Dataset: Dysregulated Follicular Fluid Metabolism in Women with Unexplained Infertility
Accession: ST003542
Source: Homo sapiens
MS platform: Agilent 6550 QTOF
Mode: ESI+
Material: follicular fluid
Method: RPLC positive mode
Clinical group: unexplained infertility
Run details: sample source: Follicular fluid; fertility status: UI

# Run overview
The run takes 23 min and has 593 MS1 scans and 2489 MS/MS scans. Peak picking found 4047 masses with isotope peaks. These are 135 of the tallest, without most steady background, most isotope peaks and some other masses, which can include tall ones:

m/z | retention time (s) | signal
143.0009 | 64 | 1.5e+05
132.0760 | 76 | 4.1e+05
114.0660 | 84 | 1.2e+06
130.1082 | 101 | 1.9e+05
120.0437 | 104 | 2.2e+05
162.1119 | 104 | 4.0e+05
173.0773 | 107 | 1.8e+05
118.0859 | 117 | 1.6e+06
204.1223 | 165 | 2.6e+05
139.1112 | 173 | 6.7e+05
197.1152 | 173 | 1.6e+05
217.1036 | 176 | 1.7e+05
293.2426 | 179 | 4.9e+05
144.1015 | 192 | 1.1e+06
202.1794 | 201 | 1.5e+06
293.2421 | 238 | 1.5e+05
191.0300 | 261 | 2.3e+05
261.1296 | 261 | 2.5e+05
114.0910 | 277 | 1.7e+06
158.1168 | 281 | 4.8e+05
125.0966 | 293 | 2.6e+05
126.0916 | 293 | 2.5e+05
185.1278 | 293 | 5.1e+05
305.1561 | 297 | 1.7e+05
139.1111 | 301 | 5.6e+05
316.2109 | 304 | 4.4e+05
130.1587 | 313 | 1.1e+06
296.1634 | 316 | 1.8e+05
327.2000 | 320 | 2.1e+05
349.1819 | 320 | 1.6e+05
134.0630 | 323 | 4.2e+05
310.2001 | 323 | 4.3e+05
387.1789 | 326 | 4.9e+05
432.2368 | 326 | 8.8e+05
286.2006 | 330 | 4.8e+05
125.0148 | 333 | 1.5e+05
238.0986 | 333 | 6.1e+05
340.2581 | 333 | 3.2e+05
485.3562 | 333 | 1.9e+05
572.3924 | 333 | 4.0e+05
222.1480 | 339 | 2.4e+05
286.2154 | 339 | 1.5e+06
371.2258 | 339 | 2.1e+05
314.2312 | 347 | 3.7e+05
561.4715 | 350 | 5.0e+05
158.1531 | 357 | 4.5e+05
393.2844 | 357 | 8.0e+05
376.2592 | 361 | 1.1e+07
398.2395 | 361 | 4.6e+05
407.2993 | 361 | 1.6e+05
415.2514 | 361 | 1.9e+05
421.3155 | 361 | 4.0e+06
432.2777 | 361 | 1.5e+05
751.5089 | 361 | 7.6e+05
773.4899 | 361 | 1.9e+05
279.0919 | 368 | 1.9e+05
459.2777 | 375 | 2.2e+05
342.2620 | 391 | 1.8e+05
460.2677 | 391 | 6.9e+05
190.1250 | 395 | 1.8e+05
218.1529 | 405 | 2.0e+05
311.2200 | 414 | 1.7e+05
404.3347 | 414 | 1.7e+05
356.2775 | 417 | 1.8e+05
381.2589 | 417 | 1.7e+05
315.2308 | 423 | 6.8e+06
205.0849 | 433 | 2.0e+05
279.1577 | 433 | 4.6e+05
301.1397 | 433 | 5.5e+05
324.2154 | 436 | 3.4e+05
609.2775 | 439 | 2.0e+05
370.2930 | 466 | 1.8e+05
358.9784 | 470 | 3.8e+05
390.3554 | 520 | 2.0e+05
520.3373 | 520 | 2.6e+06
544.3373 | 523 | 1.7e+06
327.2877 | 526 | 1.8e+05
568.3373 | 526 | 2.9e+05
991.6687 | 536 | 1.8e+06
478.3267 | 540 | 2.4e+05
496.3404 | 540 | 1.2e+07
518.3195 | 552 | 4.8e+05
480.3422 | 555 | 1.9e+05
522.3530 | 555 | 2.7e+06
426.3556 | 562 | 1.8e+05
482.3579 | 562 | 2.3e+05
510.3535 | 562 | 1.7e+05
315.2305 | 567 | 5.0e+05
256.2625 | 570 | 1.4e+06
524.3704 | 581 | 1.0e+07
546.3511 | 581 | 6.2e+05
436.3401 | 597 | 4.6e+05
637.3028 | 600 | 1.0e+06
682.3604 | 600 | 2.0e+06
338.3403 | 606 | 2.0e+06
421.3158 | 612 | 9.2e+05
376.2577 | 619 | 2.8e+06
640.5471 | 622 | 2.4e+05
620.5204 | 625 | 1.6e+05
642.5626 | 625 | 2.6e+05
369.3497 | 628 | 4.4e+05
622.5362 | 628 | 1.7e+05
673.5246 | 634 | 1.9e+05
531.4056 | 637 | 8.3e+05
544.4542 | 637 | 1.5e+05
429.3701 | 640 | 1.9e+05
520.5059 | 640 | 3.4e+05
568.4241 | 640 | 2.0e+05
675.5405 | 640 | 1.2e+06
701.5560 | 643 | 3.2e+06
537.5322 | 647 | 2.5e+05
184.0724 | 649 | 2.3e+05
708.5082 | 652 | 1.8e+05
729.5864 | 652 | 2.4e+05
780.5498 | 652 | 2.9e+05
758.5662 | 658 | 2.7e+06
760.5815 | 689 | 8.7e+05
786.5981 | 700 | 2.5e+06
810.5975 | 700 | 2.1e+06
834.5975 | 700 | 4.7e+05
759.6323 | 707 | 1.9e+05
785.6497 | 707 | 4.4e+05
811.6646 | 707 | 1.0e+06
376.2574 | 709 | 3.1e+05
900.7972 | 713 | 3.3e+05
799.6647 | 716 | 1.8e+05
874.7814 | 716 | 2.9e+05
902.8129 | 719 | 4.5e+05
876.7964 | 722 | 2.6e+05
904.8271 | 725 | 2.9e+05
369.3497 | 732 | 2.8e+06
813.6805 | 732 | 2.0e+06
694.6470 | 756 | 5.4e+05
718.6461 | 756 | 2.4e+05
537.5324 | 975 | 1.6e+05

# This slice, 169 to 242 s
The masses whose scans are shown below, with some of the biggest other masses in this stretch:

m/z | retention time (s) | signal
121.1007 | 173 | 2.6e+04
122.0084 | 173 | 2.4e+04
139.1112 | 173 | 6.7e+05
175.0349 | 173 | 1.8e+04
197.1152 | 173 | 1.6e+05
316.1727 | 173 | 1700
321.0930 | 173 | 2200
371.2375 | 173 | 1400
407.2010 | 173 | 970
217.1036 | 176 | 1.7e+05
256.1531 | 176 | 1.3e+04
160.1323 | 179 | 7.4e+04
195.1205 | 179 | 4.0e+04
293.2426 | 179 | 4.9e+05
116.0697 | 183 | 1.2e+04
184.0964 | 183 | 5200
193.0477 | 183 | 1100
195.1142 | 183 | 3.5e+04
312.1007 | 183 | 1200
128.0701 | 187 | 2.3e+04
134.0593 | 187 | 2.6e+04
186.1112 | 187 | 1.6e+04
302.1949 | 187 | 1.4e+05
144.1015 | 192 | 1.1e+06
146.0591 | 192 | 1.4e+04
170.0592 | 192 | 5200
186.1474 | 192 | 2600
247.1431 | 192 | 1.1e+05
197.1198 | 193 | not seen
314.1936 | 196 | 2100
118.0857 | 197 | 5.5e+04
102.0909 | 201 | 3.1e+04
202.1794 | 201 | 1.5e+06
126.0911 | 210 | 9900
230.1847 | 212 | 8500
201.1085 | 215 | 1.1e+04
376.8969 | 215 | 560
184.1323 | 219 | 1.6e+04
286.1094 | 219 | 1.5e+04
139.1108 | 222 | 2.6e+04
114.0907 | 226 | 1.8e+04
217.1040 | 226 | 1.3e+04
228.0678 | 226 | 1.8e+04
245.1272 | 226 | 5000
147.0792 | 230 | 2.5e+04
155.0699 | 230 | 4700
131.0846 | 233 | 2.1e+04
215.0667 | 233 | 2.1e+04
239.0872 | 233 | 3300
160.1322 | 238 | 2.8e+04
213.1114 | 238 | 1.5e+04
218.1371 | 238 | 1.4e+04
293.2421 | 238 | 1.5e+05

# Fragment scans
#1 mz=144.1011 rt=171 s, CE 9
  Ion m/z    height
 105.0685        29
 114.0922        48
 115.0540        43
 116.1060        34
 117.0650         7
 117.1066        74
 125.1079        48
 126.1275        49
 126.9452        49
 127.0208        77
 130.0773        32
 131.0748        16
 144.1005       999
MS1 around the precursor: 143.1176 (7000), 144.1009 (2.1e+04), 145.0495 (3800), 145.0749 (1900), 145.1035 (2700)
Best ion formula, uncertain: C7H14NO2+.

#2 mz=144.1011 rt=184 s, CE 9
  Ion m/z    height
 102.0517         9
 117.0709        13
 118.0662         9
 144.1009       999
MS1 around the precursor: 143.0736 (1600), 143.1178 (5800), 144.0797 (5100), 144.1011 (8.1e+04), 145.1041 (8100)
Ion formula C7H14NO2+; adduct and structure open. A better scan would help confirm this.

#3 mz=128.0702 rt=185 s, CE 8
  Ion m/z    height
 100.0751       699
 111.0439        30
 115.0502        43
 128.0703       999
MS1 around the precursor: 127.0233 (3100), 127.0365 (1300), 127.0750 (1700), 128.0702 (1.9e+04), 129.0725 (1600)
Ion formula C6H10NO2+; adduct and structure open.
Ranked candidates for C6H11NO3 [M+H-H2O]+: adipamic acid, NC(=O)CCCCC(=O)O (0.28) | something else (0.72)
Fragment ions: 100.0751: C5H10NO+ (CO lost) | 111.0439: C6H7O2+ (NH3 lost) | 128.0703: C6H10NO2+ (precursor)

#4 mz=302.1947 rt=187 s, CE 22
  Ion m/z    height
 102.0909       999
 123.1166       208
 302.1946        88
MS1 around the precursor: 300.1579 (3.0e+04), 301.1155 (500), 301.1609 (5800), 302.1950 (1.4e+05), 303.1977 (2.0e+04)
C15H28NO5+; most likely C15H27NO5 as [M+H]+. No structure assigned.
Ranked candidates for C15H27NO5 [M+H]+: CC1(C)CC(OC(=O)CCC(=O)O)CC(C)(C)N1CCO (0.59) | CC1(C)CC(O)CC(C)(C)N1CCOC(=O)CCC(=O)O (0.05) | CCON1C(C)(C)CC(OC(=O)CCC(=O)O)CC1(C)C (0.04) | CC(O)N1C(C)(C)CC(OC(=O)CCC(=O)O)CC1(C)C (0.03) | something else (0.29)
Fragment ions: 102.0909: C5H12NO+ | 123.1166: C9H15+ | 302.1946: C15H28NO5+ (precursor)

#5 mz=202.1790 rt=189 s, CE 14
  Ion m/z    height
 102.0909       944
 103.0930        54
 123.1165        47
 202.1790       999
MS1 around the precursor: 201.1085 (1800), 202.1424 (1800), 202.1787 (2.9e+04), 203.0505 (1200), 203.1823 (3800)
Likely 4-Hydroxy-1-(2-hydroxyethyl)-2,2,6,6-tetramethylpiperidine, CC1(C)CC(O)CC(C)(C)N1CCO (C11H23NO2, [M+H]+). Class: Piperidines.
Ranked candidates for C11H23NO2 [M+H]+: 4-Hydroxy-1-(2-hydroxyethyl)-2,2,6,6-tetramethylpiperidine, CC1(C)CC(O)CC(C)(C)N1CCO (0.71) | 1-(2-hydroxyethyl)-2,2,5,6-tetramethylpiperidin-4-ol, CC1C(O)CC(C)(C)N(CCO)C1C (0.03) | something else (0.26)
Fragment ions: 102.0909: C5H12NO+ | 123.1165: C9H15+ | 202.1790: C11H24NO2+ (precursor)

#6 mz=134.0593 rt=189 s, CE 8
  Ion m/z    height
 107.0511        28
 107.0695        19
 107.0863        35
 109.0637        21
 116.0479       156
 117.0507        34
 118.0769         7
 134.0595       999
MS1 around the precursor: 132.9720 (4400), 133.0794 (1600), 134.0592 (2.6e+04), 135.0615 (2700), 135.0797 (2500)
C8H8NO+; most likely C8H7NO as [M+H]+. No structure assigned. A better scan would help confirm this.
Ranked candidates for C8H7NO [M+H]+: 4-Hydroxyindole, Oc1cccc2[nH]ccc12 (0.47) | something else (0.53)
Fragment ions: 116.0479: C8H6N+ (H2O lost) | 134.0595: C8H8NO+ (precursor)

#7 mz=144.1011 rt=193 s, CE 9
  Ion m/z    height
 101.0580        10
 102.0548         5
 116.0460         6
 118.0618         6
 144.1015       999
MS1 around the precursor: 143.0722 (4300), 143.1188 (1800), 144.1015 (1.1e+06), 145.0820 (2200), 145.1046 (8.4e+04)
Ion formula C7H14NO2+; adduct and structure open. A better scan would help confirm this.

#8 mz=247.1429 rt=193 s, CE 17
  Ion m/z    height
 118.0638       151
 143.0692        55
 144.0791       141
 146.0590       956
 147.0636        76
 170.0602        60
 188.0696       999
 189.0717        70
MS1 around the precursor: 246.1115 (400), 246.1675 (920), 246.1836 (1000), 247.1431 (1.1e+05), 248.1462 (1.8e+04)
Ion formula C14H19N2O2+; adduct and structure open. Class: Carboxylic acids and derivatives.
Fragment ions: 118.0638: C8H8N+ | 144.0791: C10H10N+ | 146.0590: C9H8NO+ | 188.0696: C11H10NO2+ (C3H9N lost)

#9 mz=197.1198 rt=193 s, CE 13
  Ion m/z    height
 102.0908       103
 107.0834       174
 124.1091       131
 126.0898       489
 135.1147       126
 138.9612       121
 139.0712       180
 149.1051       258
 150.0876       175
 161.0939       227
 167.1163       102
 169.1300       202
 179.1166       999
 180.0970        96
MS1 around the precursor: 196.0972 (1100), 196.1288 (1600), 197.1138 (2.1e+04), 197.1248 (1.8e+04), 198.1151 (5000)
Formula: undetermined. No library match.

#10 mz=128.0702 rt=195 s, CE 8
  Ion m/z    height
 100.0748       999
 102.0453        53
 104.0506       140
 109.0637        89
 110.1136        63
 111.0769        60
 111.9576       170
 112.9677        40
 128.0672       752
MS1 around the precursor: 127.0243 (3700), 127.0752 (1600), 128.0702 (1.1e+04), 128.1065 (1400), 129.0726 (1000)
Neutral losses: CO to 100.0748. Ranked ion formulas (unconfirmed): C6H10NO2+ 0.11. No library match.

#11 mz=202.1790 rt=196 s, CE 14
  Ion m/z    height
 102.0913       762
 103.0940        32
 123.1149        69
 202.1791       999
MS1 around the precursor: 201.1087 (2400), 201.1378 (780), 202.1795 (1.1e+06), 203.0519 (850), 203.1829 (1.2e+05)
Likely 4-Hydroxy-1-(2-hydroxyethyl)-2,2,6,6-tetramethylpiperidine, CC1(C)CC(O)CC(C)(C)N1CCO (C11H23NO2, [M+H]+). Class: Piperidines.
Ranked candidates for C11H23NO2 [M+H]+: 4-Hydroxy-1-(2-hydroxyethyl)-2,2,6,6-tetramethylpiperidine, CC1(C)CC(O)CC(C)(C)N1CCO (0.71) | 1-(2-hydroxyethyl)-2,2,5,6-tetramethylpiperidin-4-ol, CC1C(O)CC(C)(C)N(CCO)C1C (0.03) | something else (0.26)
Fragment ions: 102.0913: C5H12NO+ | 202.1791: C11H24NO2+ (precursor)

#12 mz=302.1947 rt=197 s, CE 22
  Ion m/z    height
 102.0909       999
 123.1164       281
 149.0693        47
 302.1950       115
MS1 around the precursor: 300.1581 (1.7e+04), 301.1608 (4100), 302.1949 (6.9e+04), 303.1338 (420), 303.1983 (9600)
C15H28NO5+; most likely C15H27NO5 as [M+H]+. No structure assigned.
Ranked candidates for C15H27NO5 [M+H]+: CC1(C)CC(OC(=O)CCC(=O)O)CC(C)(C)N1CCO (0.58) | CC1(C)CC(O)CC(C)(C)N1CCOC(=O)CCC(=O)O (0.05) | CCON1C(C)(C)CC(OC(=O)CCC(=O)O)CC1(C)C (0.04) | CC(O)N1C(C)(C)CC(OC(=O)CCC(=O)O)CC1(C)C (0.03) | something else (0.30)
Fragment ions: 102.0909: C5H12NO+ | 123.1164: C9H15+ | 302.1950: C15H28NO5+ (precursor)

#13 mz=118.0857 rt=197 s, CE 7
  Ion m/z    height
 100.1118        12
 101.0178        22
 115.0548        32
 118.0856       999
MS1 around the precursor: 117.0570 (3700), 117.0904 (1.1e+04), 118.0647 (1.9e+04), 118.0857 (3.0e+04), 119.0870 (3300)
Ion formula C5H12NO2+; adduct and structure open.

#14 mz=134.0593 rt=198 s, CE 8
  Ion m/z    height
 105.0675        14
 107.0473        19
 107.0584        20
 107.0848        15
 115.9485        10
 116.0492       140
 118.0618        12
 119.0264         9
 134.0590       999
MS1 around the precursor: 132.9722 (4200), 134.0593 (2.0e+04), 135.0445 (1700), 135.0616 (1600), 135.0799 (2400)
[M+H]+ of C8H7NO; best candidate, uncertain: 4-Hydroxyindole, Oc1cccc2[nH]ccc12.
Ranked candidates for C8H7NO [M+H]+: 4-Hydroxyindole, Oc1cccc2[nH]ccc12 (0.52) | something else (0.48)
Fragment ions: 116.0492: C8H6N+ (H2O lost) | 134.0590: C8H8NO+ (precursor)

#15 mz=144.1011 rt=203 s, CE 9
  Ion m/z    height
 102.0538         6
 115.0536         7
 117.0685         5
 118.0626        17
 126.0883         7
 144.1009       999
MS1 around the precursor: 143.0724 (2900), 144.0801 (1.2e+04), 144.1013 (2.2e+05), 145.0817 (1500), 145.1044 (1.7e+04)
Ion formula C7H14NO2+; adduct and structure open. A better scan would help confirm this.

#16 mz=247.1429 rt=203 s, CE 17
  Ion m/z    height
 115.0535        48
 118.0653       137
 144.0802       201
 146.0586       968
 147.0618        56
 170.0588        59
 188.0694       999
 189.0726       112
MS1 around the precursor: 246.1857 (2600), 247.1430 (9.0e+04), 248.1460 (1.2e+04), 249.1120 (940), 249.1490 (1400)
Ion formula C14H19N2O2+; adduct and structure open. Class: Carboxylic acids and derivatives.
Fragment ions: 115.0535: C9H7+ | 118.0653: C8H8N+ | 144.0802: C10H10N+ | 146.0586: C9H8NO+ | 170.0588: C11H8NO+ | 188.0694: C11H10NO2+ (C3H9N lost)

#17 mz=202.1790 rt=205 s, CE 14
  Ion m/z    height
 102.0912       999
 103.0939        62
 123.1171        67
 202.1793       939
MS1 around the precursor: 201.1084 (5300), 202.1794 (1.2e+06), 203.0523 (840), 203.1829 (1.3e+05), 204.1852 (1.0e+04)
Likely 4-Hydroxy-1-(2-hydroxyethyl)-2,2,6,6-tetramethylpiperidine, CC1(C)CC(O)CC(C)(C)N1CCO (C11H23NO2, [M+H]+).
Ranked candidates for C11H23NO2 [M+H]+: 4-Hydroxy-1-(2-hydroxyethyl)-2,2,6,6-tetramethylpiperidine, CC1(C)CC(O)CC(C)(C)N1CCO (0.71) | 1-(2-hydroxyethyl)-2,2,5,6-tetramethylpiperidin-4-ol, CC1C(O)CC(C)(C)N(CCO)C1C (0.03) | something else (0.26)
Fragment ions: 102.0912: C5H12NO+ | 123.1171: C9H15+ | 202.1793: C11H24NO2+ (precursor)

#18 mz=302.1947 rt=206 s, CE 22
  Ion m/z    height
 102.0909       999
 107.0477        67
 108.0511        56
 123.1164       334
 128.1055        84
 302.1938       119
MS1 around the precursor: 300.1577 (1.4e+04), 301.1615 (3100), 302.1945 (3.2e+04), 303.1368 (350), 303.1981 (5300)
[M+H]+ of C15H27NO5; best candidate, uncertain: CC1(C)CC(OC(=O)CCC(=O)O)CC(C)(C)N1CCO. A better scan would help confirm this.
Ranked candidates for C15H27NO5 [M+H]+: CC1(C)CC(OC(=O)CCC(=O)O)CC(C)(C)N1CCO (0.60) | CC1(C)CC(O)CC(C)(C)N1CCOC(=O)CCC(=O)O (0.04) | CCON1C(C)(C)CC(OC(=O)CCC(=O)O)CC1(C)C (0.03) | CC(O)N1C(C)(C)CC(OC(=O)CCC(=O)O)CC1(C)C (0.03) | something else (0.30)
Fragment ions: 102.0909: C5H12NO+ | 107.0477: C7H7O+ | 123.1164: C9H15+ | 128.1055: C7H14NO+ | 302.1938: C15H28NO5+ (precursor)

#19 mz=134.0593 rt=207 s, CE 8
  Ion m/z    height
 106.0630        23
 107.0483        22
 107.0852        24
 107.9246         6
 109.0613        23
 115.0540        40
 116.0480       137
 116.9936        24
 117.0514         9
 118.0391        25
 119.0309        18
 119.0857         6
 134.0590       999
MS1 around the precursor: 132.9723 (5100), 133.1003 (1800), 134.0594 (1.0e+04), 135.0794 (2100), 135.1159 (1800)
C8H8NO+; most likely C8H7NO as [M+H]+. No structure assigned.

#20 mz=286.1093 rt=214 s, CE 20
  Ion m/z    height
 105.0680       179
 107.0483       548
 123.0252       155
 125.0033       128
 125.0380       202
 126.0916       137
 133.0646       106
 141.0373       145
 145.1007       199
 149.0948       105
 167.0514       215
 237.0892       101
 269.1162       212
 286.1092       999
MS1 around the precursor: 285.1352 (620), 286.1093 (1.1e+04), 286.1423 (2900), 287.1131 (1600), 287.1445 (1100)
Small ions: 145.1007 C11H13+. Formula: undetermined. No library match.

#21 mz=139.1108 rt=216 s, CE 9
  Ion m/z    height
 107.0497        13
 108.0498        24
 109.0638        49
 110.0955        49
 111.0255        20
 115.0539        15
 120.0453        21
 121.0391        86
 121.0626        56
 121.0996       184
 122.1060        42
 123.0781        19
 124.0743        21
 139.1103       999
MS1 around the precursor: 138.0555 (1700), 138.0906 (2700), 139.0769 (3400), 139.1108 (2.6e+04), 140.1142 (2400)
Ion formula C9H15O+; adduct and structure open.

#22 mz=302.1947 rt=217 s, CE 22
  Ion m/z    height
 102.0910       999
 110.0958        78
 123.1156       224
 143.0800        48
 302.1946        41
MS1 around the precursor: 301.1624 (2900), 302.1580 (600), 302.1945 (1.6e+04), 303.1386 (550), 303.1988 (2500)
Tentatively CC1(C)CC(OC(=O)CCC(=O)O)CC(C)(C)N1CCO or a related isomer (C15H27NO5, [M+H]+).
Ranked candidates for C15H27NO5 [M+H]+: CC1(C)CC(OC(=O)CCC(=O)O)CC(C)(C)N1CCO (0.42) | CCON1C(C)(C)CC(OC(=O)CCC(=O)O)CC1(C)C (0.10) | CC(O)N1C(C)(C)CC(OC(=O)CCC(=O)O)CC1(C)C (0.05) | something else (0.43)
Fragment ions: 102.0910: C5H12NO+ | 110.0958: C7H12N+ | 123.1156: C9H15+ | 302.1946: C15H28NO5+ (precursor)

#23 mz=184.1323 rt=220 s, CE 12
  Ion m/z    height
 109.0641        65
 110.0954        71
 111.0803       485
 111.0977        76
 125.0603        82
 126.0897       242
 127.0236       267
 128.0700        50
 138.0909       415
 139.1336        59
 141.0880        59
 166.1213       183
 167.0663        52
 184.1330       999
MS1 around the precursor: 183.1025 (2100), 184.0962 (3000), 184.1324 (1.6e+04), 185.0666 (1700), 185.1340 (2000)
Ion formula C10H18NO2+; adduct and structure open.
Fragment ions: 109.0641: C7H9O+ (C3H9NO lost) | 110.0954: C7H12N+ (C3H6O2 lost) | 111.0803: C7H11O+ (C3H7NO lost) | 126.0897: C7H12NO+ (C3H6O lost) | 128.0700: C6H10NO2+ (C4H8 lost) | 138.0909: C8H12NO+ (C2H6O lost) | 166.1213: C10H16NO+ (H2O lost) | 184.1330: C10H18NO2+ (precursor)

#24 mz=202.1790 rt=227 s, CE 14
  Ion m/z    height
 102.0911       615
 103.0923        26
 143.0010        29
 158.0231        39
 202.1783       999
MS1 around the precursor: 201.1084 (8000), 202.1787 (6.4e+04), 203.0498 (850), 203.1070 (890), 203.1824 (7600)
[M+H]+ of C11H23NO2; best candidate, uncertain: 4-Hydroxy-1-(2-hydroxyethyl)-2,2,6,6-tetramethylpiperidine, CC1(C)CC(O)CC(C)(C)N1CCO. Class: Piperidines. A better scan would help confirm this.
Ranked candidates for C11H23NO2 [M+H]+: 4-Hydroxy-1-(2-hydroxyethyl)-2,2,6,6-tetramethylpiperidine, CC1(C)CC(O)CC(C)(C)N1CCO (0.57) | 1-(2-hydroxyethyl)-2,2,5,6-tetramethylpiperidin-4-ol, CC1C(O)CC(C)(C)N(CCO)C1C (0.04) | 1-hydroxy-2,2,6-trimethyl-6-propylpiperidin-4-ol, CCCC1(C)CC(O)CC(C)(C)N1O (0.03) | something else (0.36)
Fragment ions: 102.0911: C5H12NO+ | 202.1783: C11H24NO2+ (precursor)

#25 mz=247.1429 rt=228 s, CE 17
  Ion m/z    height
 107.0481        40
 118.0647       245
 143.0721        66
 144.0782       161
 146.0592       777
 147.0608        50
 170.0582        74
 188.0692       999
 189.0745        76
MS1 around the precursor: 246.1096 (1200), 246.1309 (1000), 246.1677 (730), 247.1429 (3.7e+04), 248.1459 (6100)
Ion formula C14H19N2O2+; adduct and structure open. Class: Carboxylic acids and derivatives.
Fragment ions: 107.0481: C7H7O+ | 118.0647: C8H8N+ | 146.0592: C9H8NO+ | 170.0582: C11H8NO+ | 188.0692: C11H10NO2+ (C3H9N lost)

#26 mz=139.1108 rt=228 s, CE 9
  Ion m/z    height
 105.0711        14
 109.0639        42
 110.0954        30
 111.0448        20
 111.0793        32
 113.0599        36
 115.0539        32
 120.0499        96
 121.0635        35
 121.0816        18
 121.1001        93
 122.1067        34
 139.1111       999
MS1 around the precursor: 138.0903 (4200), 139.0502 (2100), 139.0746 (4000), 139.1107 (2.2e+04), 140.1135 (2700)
Ion formula C9H15O+; adduct and structure open.

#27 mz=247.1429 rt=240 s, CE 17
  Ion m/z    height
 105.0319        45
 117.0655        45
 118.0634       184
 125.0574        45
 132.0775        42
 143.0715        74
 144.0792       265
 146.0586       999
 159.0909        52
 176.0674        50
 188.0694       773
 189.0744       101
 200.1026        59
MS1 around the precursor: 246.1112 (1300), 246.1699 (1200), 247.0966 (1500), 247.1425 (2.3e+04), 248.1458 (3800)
Ion formula C14H19N2O2+; adduct and structure open. Class: Carboxylic acids and derivatives.
Fragment ions: 105.0319: C7H5O+ | 117.0655: C4H9N2O2+ | 118.0634: C8H8N+ | 144.0792: C10H10N+ | 146.0586: C9H8NO+ | 159.0909: C10H11N2+ (C4H8O2 lost) | 188.0694: C11H10NO2+ (C3H9N lost)

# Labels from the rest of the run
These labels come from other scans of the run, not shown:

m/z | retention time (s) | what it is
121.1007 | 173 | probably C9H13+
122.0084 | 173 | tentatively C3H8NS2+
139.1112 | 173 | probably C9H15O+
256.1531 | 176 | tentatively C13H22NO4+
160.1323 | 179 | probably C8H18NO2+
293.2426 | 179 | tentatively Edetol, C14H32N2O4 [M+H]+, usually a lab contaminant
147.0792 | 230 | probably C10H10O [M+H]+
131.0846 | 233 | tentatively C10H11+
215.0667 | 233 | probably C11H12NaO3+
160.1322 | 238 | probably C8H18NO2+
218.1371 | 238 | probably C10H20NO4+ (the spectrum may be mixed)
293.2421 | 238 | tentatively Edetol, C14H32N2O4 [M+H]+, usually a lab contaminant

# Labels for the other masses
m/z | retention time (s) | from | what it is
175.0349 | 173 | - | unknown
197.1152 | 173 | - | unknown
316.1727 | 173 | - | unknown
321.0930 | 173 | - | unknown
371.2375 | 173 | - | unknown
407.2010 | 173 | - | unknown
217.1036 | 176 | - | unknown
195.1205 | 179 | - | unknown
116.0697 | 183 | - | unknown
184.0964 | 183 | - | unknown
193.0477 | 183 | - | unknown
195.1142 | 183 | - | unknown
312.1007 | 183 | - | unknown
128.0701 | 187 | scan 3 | C6H10NO2+
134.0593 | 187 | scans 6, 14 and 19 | tentatively 4-Hydroxyindole, C8H7NO [M+H]+
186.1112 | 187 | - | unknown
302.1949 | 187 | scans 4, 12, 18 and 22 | tentatively CC1(C)CC(OC(=O)CCC(=O)O)CC(C)(C)N1CCO, C15H27NO5 [M+H]+, usually a lab contaminant
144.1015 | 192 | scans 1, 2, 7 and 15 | tentatively C7H14NO2+
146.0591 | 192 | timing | probably an in-source fragment of the molecule that gives 247.1431 (C14H19N2O2+)
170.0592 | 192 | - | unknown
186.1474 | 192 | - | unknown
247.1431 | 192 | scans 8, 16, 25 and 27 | C14H19N2O2+
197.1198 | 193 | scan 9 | unknown
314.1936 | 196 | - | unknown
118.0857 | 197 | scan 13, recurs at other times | probably C5H12NO2+ (perhaps background, or a peak's tail)
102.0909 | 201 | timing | probably an in-source fragment of the molecule that gives 202.1794 (C11H23NO2), usually a lab contaminant
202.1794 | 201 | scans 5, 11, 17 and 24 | likely 4-Hydroxy-1-(2-hydroxyethyl)-2,2,6,6-tetramethylpiperidine, C11H23NO2 [M+H]+, usually a lab contaminant
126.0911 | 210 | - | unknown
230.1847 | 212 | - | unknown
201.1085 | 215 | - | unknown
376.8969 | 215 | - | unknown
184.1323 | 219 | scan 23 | C10H18NO2+
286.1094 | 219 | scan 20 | unknown
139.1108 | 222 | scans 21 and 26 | probably C9H15O+
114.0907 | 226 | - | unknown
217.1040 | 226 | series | likely an ethoxylated polymer, one of a series with steps of C2H4O
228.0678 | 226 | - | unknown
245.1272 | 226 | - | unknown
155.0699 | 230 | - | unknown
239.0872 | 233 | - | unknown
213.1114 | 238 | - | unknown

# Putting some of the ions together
- At 201 s, 2 masses probably come from one molecule, likely 4-Hydroxy-1-(2-hydroxyethyl)-2,2,6,6-tetramethylpiperidine (C11H23NO2), usually a lab contaminant: 202.1794 [M+H]+ and 102.0909 fragment.